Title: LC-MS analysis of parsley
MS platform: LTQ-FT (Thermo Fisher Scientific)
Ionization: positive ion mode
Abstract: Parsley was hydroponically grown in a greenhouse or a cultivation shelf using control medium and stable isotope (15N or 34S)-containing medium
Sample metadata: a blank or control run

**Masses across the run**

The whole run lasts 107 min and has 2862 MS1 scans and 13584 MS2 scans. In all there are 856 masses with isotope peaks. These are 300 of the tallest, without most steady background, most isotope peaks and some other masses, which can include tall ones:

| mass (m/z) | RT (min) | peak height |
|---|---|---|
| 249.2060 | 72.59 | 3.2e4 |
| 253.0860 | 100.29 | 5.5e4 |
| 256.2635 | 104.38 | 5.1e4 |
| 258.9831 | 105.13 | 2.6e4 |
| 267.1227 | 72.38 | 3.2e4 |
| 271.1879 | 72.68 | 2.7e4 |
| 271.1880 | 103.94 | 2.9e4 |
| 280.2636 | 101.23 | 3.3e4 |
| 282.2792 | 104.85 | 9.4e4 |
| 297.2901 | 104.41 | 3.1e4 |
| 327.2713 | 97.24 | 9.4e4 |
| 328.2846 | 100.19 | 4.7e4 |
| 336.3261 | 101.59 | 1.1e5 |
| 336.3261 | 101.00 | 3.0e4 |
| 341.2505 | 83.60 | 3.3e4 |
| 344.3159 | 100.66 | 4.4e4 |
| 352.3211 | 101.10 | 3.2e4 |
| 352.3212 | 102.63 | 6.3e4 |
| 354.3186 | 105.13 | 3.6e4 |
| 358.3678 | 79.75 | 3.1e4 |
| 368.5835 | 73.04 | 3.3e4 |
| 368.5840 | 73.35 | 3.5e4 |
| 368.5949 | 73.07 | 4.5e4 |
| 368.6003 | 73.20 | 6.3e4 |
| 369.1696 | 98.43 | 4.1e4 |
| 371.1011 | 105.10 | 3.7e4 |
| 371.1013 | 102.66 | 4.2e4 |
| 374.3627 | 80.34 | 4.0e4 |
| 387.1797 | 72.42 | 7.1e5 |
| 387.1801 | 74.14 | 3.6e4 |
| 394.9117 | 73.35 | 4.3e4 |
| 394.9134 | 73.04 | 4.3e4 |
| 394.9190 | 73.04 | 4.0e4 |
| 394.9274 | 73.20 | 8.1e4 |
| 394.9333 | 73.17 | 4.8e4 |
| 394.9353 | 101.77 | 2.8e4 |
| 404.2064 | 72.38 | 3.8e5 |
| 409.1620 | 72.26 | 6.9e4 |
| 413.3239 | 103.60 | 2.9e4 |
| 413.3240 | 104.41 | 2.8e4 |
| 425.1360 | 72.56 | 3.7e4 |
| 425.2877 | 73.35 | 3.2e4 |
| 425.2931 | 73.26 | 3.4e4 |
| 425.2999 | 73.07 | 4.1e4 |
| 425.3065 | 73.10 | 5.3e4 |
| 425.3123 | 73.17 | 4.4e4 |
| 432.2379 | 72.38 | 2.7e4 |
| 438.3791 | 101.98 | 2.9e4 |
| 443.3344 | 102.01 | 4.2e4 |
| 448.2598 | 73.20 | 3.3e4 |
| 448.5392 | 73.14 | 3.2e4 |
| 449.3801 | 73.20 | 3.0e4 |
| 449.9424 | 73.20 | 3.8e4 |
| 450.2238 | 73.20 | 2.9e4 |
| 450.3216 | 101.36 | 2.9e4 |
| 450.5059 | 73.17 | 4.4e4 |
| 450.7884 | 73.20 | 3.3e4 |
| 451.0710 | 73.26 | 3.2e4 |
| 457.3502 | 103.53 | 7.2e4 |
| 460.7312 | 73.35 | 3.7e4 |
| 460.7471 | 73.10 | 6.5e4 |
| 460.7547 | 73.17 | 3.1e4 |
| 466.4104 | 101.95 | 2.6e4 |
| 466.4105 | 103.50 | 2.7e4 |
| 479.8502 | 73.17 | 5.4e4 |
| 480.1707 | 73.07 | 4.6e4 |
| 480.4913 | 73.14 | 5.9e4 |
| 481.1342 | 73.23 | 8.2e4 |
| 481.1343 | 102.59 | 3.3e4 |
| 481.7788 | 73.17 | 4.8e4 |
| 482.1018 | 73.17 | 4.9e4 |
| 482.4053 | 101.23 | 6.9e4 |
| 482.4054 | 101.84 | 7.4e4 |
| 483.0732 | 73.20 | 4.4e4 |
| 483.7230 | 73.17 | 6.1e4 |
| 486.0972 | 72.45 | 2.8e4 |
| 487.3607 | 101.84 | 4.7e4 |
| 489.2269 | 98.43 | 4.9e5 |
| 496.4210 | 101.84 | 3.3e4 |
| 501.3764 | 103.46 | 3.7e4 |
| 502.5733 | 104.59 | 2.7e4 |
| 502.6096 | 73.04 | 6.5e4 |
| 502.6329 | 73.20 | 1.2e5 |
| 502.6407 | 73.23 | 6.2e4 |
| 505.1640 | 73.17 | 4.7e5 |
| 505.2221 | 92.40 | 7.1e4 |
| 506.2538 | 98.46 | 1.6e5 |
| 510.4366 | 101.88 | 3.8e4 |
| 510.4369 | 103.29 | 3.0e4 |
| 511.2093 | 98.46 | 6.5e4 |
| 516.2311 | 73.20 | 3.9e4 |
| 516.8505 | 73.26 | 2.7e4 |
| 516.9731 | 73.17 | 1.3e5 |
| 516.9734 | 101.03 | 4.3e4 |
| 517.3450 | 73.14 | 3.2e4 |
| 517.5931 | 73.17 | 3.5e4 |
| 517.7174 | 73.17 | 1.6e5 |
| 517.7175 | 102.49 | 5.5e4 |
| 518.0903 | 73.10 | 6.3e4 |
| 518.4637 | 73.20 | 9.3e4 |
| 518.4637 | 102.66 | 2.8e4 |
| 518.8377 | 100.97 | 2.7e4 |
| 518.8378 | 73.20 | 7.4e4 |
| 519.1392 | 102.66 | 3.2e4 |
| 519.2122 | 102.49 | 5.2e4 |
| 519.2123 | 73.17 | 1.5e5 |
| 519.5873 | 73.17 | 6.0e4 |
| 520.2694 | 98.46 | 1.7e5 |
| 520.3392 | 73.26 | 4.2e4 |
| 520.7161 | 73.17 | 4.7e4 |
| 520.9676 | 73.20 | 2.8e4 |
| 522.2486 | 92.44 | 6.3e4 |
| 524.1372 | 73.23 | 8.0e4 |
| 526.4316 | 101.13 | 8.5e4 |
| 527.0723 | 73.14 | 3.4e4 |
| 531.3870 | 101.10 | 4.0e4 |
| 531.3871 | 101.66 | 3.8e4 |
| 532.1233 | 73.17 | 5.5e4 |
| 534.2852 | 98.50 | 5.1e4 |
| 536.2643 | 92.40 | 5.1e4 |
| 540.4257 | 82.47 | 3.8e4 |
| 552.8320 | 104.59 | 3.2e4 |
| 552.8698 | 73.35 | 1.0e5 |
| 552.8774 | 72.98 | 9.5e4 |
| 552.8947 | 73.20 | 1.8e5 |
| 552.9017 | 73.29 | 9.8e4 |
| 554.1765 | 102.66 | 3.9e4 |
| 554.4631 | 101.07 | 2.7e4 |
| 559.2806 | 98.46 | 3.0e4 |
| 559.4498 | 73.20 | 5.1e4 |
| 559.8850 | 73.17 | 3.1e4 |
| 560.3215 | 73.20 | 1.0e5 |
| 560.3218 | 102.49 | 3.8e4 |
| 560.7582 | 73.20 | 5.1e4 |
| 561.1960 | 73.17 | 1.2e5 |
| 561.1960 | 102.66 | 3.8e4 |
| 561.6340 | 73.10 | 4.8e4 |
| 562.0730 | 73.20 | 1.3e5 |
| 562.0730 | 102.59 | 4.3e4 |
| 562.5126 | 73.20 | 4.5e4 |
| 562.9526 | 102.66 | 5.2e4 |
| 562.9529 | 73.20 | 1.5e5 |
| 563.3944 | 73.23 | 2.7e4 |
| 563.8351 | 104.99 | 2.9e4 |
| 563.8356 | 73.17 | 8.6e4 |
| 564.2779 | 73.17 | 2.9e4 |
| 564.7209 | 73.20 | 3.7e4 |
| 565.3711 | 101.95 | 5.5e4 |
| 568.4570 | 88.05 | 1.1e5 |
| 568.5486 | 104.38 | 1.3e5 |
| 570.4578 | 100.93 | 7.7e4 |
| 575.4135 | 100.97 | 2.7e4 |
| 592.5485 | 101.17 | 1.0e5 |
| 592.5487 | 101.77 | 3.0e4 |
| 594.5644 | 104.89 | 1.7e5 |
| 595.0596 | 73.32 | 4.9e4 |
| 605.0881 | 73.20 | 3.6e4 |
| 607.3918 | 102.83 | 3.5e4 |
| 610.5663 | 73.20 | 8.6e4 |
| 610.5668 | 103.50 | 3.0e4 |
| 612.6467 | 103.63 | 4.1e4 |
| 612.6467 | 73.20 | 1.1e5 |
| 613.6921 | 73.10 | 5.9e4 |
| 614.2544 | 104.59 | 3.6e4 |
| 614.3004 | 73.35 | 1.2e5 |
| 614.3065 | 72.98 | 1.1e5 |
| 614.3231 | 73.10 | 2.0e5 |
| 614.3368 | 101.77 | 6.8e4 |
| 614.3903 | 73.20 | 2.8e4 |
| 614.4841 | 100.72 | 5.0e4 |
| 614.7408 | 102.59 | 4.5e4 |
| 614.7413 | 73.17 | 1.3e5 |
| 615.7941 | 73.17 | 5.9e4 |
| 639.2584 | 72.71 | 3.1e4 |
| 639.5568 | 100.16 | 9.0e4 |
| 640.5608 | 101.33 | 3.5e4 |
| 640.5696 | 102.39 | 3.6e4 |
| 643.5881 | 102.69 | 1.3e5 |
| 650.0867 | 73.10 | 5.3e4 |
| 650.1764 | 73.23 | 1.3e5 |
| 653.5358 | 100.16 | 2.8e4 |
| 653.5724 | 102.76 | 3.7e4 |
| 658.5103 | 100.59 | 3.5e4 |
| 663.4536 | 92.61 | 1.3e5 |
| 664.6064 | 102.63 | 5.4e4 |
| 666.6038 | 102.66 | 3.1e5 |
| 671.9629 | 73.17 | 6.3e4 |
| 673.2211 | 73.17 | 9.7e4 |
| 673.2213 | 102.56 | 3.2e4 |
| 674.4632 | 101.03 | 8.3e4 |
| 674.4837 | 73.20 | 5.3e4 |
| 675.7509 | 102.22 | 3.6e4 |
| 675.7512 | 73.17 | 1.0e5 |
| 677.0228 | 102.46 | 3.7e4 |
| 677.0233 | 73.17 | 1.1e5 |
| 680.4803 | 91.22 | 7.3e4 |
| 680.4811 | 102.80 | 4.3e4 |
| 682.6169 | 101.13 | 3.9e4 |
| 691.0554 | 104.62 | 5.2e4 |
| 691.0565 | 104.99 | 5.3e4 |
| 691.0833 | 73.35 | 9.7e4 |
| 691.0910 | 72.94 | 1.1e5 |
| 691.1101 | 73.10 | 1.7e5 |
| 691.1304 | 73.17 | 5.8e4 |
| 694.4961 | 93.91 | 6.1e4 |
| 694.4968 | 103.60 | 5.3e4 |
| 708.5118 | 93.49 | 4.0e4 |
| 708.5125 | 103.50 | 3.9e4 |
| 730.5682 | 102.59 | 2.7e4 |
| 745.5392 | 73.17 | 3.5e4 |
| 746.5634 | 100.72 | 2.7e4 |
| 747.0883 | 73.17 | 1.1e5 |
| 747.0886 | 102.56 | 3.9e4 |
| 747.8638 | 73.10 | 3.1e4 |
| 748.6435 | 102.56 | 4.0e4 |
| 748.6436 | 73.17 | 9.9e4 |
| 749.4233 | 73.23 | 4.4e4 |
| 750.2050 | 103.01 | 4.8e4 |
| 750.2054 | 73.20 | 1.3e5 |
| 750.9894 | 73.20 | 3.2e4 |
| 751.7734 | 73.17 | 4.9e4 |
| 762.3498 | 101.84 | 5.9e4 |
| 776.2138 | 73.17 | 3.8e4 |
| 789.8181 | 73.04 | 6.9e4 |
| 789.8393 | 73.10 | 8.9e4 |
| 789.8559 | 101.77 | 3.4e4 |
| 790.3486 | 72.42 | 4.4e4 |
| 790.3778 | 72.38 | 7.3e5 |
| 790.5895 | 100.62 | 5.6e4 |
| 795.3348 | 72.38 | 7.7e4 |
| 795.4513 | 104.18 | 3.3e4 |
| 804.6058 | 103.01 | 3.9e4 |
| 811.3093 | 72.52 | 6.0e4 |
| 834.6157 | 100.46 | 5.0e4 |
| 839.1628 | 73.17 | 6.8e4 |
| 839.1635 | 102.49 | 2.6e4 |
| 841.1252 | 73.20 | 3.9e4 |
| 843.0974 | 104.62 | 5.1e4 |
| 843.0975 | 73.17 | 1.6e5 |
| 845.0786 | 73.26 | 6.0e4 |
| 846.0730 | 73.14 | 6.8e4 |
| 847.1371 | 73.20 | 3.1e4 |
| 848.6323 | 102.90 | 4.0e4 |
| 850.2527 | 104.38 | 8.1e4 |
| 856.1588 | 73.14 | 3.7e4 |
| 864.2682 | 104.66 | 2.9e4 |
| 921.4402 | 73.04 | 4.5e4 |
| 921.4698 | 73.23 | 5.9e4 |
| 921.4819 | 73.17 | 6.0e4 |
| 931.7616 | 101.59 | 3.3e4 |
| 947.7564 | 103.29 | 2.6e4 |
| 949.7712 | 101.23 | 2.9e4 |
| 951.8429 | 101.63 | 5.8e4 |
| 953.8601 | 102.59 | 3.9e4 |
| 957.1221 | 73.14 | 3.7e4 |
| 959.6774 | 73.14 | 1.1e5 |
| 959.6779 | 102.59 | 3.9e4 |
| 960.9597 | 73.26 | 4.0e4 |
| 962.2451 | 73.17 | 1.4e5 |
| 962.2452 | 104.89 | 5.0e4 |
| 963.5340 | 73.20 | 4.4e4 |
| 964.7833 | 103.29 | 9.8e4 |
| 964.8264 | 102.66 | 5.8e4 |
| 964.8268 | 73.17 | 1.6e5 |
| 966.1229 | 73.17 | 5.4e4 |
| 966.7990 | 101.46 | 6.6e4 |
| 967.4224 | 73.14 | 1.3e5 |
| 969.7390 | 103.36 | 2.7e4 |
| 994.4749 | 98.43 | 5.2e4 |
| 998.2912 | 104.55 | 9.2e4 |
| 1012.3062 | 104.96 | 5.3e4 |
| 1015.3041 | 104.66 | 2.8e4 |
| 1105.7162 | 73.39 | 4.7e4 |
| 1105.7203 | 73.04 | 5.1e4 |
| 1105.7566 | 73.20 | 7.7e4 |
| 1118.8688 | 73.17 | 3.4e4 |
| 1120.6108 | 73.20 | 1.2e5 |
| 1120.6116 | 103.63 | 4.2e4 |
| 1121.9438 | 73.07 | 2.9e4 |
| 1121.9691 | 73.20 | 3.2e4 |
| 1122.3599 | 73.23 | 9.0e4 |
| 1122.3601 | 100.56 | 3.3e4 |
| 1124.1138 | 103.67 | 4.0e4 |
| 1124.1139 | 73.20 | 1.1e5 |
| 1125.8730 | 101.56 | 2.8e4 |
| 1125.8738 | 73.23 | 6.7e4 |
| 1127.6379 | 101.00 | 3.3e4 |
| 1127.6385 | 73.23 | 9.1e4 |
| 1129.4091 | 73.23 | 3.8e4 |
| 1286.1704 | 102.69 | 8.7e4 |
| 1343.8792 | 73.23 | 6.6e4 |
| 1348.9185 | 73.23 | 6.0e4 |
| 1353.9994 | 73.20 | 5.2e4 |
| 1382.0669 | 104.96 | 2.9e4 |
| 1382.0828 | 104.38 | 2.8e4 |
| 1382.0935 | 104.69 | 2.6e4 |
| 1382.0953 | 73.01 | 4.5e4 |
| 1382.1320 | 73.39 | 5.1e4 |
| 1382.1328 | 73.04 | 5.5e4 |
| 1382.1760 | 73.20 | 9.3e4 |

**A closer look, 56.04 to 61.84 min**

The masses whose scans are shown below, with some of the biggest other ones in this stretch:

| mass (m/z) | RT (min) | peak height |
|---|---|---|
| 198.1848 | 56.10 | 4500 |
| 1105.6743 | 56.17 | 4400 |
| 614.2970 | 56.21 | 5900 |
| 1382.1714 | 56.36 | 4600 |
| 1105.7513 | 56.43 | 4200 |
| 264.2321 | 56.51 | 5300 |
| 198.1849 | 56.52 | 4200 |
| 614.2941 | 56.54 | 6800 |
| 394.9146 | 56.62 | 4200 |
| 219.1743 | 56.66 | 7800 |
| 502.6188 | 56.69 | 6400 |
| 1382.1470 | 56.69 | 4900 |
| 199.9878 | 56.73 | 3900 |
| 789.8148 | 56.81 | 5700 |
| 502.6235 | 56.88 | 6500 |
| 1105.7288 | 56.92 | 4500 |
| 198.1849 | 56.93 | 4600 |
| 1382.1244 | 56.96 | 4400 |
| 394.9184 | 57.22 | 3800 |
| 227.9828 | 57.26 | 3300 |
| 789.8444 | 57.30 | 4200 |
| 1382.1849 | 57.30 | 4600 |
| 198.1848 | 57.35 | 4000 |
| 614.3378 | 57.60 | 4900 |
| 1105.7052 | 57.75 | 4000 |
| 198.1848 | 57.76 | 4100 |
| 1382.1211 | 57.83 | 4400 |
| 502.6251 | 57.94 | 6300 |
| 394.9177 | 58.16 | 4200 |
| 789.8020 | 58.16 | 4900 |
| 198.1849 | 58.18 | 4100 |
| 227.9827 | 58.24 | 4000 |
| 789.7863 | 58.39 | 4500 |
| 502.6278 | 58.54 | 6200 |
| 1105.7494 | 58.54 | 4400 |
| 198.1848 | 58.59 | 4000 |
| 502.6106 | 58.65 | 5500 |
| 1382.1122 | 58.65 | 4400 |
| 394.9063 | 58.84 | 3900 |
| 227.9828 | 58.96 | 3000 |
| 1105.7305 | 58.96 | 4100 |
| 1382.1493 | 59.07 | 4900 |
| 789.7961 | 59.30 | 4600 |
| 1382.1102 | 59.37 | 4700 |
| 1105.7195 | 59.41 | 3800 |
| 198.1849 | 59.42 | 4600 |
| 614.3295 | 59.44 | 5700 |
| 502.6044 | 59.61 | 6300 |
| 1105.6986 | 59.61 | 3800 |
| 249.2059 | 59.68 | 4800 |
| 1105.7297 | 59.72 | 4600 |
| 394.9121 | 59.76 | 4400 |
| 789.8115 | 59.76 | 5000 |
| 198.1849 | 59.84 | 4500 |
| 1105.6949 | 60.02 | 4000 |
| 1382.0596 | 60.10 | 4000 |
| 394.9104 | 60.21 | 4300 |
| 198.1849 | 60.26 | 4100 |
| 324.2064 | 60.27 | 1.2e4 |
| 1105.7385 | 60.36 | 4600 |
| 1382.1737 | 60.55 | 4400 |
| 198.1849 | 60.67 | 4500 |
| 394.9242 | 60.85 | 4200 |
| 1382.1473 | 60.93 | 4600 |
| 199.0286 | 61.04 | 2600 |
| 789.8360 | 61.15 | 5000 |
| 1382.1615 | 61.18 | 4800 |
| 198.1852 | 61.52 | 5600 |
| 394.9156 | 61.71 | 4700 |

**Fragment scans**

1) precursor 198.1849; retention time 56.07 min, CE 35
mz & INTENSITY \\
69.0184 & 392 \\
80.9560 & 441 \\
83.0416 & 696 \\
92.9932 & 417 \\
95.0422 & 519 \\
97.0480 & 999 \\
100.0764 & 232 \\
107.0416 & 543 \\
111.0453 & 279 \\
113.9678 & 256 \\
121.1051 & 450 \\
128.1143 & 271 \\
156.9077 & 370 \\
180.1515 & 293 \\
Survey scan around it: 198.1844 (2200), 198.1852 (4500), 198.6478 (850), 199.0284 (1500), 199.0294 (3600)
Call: Fragments with one fitting formula: 100.0764 C5H10NO+.

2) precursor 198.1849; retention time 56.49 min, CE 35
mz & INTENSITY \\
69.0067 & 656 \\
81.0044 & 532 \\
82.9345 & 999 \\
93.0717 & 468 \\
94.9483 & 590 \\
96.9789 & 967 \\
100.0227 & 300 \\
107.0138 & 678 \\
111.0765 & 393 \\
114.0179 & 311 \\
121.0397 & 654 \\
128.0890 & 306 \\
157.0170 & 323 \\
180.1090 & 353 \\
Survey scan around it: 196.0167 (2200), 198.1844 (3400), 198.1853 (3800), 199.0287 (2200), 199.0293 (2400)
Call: Ion formula probably C12H24NO+. Some main peaks are unassigned, so the spectrum may be mixed.

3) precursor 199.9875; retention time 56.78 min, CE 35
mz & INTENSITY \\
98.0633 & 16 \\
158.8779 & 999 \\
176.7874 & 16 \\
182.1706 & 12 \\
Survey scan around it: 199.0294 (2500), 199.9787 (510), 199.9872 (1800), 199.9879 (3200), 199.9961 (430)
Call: Likely inorganic or metal-containing ion. The spectrum may be mixed.

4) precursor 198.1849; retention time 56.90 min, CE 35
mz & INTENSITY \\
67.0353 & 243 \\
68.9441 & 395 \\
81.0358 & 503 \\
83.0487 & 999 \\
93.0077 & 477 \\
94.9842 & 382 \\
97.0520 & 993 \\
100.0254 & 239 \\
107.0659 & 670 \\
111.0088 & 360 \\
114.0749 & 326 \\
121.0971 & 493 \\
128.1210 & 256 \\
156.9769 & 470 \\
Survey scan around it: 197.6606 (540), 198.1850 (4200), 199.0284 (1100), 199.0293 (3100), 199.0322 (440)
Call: Ion formula probably C12H24NO+. Some main peaks are unassigned, so the spectrum may be mixed.

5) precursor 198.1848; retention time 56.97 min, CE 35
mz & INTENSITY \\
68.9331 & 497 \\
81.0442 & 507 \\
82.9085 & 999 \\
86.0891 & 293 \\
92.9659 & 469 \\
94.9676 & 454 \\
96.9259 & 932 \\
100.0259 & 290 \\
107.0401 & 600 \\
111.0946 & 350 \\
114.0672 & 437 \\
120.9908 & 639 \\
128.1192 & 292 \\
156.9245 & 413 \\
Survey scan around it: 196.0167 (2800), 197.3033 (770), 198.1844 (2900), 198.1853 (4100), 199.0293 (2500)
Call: Ion formula probably C12H24NO+. This scan alone may not settle the call. Some main peaks are unassigned, so the spectrum may be mixed.

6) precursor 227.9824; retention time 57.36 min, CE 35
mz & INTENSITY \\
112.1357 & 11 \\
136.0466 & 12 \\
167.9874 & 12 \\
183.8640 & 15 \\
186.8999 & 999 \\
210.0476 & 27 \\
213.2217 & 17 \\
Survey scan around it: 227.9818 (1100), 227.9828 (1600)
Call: Likely inorganic or metal-containing ion.

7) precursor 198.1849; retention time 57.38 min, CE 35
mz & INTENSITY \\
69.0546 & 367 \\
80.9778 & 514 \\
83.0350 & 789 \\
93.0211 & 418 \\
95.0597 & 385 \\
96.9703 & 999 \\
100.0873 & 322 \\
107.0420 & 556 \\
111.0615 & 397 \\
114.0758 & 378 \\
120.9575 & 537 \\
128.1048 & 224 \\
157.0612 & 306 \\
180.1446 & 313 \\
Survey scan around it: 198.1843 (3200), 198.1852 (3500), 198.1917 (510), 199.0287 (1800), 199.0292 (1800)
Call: Not annotated. The spectrum may be mixed.

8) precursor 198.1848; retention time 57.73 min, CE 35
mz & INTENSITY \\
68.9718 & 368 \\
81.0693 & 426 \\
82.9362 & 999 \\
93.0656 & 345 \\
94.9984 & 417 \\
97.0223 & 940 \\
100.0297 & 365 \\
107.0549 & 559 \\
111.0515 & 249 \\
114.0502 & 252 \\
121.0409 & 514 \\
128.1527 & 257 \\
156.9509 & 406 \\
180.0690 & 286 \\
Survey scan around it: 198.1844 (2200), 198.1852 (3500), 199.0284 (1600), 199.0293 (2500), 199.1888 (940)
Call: Fragments with one fitting formula: 81.0693 C6H9+.

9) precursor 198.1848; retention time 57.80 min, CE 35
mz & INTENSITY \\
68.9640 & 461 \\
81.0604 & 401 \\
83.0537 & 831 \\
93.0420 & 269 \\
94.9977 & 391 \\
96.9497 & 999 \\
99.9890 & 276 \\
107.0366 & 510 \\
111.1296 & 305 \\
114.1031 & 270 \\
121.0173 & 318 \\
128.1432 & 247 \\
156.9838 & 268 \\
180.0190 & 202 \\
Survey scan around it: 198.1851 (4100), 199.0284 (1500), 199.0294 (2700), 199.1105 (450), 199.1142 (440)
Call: Ion formula probably C12H24NO+. Some main peaks are unassigned, so the spectrum may be mixed.

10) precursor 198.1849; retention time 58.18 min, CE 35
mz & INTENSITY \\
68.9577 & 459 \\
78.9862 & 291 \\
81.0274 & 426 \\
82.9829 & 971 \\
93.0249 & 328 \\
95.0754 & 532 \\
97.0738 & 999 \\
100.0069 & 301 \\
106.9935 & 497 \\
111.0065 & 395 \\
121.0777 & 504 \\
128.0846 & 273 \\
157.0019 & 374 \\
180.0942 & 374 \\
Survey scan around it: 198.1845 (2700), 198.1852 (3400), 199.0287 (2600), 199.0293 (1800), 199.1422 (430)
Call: Ion formula probably C12H24NO+. Some main peaks are unassigned, so the spectrum may be mixed.

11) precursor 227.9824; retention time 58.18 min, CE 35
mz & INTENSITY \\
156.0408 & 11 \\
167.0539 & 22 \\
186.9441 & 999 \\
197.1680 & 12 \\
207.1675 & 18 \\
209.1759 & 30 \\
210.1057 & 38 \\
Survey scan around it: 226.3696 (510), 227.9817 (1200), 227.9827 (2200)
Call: Tentative formulas, best first: C6H8Cl2NO4+ 0.11.

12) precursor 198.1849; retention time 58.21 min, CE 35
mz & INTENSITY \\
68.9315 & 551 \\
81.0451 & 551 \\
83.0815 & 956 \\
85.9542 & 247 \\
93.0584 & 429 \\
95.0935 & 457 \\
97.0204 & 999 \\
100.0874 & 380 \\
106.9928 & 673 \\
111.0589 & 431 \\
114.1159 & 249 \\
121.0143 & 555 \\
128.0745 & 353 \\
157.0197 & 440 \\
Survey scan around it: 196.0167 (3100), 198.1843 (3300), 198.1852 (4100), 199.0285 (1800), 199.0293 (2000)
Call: Ion formula probably C12H24NO+. Some main peaks are unassigned, so the spectrum may be mixed.

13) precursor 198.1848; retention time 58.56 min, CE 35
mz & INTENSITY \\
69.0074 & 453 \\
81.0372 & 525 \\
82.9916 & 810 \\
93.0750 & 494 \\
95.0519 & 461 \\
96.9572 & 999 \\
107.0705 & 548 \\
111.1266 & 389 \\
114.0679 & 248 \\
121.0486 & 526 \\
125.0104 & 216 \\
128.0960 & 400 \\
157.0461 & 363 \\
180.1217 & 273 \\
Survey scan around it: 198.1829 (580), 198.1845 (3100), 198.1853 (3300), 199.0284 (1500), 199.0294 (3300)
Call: Ion formula probably C12H24NO+. Some main peaks are unassigned, so the spectrum may be mixed. The spectrum may be mixed.

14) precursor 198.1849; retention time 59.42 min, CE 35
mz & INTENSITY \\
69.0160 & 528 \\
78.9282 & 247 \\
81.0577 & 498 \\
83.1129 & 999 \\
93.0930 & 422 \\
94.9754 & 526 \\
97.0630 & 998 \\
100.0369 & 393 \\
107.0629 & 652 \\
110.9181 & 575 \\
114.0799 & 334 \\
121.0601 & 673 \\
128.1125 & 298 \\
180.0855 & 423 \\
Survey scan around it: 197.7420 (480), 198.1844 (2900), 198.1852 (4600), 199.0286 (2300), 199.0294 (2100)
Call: Ion formula probably C12H24NO+. Some main peaks are unassigned, so the spectrum may be mixed.

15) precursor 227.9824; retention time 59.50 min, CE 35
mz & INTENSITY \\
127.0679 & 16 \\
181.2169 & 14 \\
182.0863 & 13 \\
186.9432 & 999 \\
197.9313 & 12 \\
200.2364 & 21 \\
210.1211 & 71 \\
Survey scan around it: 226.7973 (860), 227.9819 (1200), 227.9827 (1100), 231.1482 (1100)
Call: Tentative formulas, best first: C6H8Cl2NO4+ 0.12.

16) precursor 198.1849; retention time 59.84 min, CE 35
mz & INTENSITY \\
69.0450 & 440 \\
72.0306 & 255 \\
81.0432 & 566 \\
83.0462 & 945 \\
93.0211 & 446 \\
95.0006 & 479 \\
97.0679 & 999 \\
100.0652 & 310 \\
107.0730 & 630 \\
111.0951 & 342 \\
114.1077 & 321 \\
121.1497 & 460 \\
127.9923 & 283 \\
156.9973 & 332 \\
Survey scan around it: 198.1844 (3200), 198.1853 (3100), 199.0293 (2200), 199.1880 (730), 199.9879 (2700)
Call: Ion formula probably C12H24NO+. Some main peaks are unassigned, so the spectrum may be mixed.

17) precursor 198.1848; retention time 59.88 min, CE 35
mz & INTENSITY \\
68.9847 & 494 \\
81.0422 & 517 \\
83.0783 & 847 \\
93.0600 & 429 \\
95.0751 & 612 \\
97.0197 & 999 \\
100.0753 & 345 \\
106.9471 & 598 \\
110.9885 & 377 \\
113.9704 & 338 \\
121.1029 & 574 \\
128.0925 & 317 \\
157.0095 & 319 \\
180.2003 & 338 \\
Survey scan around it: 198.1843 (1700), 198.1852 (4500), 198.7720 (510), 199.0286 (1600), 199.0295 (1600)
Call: Ion formula probably C12H24NO+. Some main peaks are unassigned, so the spectrum may be mixed.

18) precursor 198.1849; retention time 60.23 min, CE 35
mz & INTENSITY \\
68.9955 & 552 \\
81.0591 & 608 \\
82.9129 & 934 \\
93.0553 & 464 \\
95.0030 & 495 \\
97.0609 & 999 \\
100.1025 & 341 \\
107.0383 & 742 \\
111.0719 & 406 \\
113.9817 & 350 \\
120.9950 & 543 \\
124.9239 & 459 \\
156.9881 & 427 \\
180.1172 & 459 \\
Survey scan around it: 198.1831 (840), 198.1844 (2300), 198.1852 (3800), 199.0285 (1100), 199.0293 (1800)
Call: Ion formula probably C12H24NO+. Some main peaks are unassigned, so the spectrum may be mixed.

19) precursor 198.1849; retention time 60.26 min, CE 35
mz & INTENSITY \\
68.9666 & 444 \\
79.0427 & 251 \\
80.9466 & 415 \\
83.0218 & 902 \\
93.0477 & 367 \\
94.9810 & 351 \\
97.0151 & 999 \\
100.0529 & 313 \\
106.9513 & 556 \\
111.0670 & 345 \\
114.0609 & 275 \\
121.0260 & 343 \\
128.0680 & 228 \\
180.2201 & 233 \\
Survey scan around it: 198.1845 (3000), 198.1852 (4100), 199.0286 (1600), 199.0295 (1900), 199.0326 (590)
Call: Ion formula probably C12H24NO+. Some main peaks are unassigned, so the spectrum may be mixed.

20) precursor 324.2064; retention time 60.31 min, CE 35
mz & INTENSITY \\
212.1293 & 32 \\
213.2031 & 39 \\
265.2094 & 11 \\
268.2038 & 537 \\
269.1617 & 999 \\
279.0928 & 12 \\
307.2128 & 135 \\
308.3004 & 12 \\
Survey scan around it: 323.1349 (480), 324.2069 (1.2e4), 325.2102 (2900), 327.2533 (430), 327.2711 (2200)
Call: Ion formula probably C20H26N3O+. Some main peaks are unassigned, so the spectrum may be mixed.

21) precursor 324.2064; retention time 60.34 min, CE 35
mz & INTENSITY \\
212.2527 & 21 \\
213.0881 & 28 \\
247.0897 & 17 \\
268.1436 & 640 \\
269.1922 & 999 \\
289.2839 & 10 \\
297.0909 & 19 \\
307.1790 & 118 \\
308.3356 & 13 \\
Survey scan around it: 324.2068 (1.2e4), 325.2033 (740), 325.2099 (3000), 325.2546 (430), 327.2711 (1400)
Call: Losses from the precursor: NH3 to 307.1790, C4H8 to 268.1436.

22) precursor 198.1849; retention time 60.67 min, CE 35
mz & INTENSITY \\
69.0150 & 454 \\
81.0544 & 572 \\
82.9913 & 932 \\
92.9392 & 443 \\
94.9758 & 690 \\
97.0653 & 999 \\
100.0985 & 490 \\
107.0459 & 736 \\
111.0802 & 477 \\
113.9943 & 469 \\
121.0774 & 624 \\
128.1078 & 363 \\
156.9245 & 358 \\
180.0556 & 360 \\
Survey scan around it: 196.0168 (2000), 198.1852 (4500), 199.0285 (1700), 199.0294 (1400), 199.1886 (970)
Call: Ion formula probably C12H24NO+. Some main peaks are unassigned, so the spectrum may be mixed.

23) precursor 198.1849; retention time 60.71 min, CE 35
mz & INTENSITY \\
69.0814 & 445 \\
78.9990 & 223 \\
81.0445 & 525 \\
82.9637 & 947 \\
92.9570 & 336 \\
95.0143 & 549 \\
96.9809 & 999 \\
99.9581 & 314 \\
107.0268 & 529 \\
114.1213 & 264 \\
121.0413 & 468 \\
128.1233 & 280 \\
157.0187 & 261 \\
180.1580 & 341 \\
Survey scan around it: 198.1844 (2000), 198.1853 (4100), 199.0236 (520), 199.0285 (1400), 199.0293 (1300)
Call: Ion formula probably C12H24NO+. This scan alone may not settle the call. Some main peaks are unassigned, so the spectrum may be mixed.

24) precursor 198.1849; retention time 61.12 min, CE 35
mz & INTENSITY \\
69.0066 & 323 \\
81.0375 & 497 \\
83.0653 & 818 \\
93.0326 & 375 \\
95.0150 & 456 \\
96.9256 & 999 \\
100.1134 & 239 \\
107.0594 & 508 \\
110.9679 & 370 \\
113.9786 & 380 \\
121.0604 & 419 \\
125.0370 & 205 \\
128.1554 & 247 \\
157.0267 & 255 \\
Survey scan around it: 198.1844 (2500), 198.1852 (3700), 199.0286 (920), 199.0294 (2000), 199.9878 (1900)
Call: Ion formula probably C12H24NO+. This spectrum alone may not be enough to confirm it. Some main peaks are unassigned, so the spectrum may be mixed.

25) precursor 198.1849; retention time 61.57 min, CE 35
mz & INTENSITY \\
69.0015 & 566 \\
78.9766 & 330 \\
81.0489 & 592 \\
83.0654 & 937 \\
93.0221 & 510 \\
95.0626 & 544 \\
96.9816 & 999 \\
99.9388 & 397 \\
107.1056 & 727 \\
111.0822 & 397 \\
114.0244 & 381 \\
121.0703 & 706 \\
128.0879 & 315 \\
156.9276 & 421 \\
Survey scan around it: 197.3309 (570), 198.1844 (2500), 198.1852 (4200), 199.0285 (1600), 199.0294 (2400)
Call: Ion formula probably C12H24NO+. Some main peaks are unassigned, so the spectrum may be mixed.

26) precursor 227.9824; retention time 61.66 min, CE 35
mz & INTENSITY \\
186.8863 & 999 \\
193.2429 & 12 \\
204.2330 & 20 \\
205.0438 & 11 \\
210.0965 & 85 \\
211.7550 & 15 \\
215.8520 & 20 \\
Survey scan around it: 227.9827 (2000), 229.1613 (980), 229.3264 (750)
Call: Likely inorganic or metal-containing ion.

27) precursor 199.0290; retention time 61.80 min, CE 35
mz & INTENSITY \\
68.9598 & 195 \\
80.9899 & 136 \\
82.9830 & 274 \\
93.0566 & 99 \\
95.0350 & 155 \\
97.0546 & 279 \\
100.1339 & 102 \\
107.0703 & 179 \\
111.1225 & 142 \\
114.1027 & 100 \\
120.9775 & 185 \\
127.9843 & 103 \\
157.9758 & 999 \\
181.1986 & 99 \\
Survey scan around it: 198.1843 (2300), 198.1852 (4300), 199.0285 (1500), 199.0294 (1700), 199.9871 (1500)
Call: Fragments with one fitting formula: 107.0703 C4H11O3+, 95.0350 C3H3N4+. The spectrum may be mixed.

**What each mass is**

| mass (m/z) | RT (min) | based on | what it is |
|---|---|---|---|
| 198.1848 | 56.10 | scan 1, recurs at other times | no label (perhaps background, or a peak's tail) |
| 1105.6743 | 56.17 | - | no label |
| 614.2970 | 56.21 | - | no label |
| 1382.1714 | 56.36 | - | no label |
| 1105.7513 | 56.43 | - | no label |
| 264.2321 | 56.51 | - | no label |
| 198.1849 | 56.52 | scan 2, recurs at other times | tentatively C12H24NO+ (the spectrum may be mixed) (perhaps background, or a peak's tail) |
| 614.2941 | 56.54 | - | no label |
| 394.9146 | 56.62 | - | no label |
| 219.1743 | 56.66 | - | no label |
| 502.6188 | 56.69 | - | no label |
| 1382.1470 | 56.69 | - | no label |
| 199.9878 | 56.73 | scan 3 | probably an inorganic or metal-containing ion |
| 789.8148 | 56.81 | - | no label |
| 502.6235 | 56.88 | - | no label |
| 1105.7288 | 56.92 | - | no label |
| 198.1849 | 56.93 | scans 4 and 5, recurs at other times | tentatively C12H24NO+ (the spectrum may be mixed) (perhaps background, or a peak's tail) |
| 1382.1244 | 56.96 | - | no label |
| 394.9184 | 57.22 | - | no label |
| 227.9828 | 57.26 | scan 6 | probably an inorganic or metal-containing ion |
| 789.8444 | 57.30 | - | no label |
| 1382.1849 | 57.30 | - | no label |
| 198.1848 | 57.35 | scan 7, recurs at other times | no label (perhaps background, or a peak's tail) |
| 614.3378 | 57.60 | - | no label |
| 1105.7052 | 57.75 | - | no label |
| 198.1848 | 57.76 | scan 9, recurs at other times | tentatively C12H24NO+ (the spectrum may be mixed) (perhaps background, or a peak's tail) |
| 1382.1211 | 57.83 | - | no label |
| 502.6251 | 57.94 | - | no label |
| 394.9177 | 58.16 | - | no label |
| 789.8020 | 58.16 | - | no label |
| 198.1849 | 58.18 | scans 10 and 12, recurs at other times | tentatively C12H24NO+ (the spectrum may be mixed) (perhaps background, or a peak's tail) |
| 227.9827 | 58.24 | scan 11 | no label |
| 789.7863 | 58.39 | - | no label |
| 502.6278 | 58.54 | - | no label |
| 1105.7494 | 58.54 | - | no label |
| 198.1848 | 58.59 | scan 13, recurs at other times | tentatively C12H24NO+ (the spectrum may be mixed) (perhaps background, or a peak's tail) |
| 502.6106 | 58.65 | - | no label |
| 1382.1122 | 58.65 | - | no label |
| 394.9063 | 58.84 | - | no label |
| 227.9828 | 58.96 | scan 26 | probably an inorganic or metal-containing ion |
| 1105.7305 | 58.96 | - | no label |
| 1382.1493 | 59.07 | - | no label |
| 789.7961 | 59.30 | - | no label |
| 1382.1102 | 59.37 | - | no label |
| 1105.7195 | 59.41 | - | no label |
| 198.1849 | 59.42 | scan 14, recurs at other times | tentatively C12H24NO+ (the spectrum may be mixed) (perhaps background, or a peak's tail) |
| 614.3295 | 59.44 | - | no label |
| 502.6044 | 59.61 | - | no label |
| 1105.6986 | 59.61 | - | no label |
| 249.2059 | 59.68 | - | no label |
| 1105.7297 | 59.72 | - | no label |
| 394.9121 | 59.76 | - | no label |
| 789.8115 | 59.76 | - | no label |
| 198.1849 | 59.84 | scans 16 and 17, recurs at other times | tentatively C12H24NO+ (the spectrum may be mixed) (perhaps background, or a peak's tail) |
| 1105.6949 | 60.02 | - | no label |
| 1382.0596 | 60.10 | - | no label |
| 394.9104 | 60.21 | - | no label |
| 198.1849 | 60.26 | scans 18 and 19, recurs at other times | tentatively C12H24NO+ (the spectrum may be mixed) (perhaps background, or a peak's tail) |
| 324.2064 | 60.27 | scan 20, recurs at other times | tentatively C20H26N3O+ (the spectrum may be mixed) (perhaps background, or a peak's tail) |
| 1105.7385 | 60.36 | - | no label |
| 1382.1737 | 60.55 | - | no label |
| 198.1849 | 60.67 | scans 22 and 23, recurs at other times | tentatively C12H24NO+ (the spectrum may be mixed) (perhaps background, or a peak's tail) |
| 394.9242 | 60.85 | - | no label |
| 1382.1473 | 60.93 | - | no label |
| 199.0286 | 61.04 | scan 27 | no label |
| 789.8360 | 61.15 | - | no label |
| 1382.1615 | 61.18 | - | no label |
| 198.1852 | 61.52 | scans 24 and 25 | tentatively C12H24NO+ (the spectrum may be mixed) |
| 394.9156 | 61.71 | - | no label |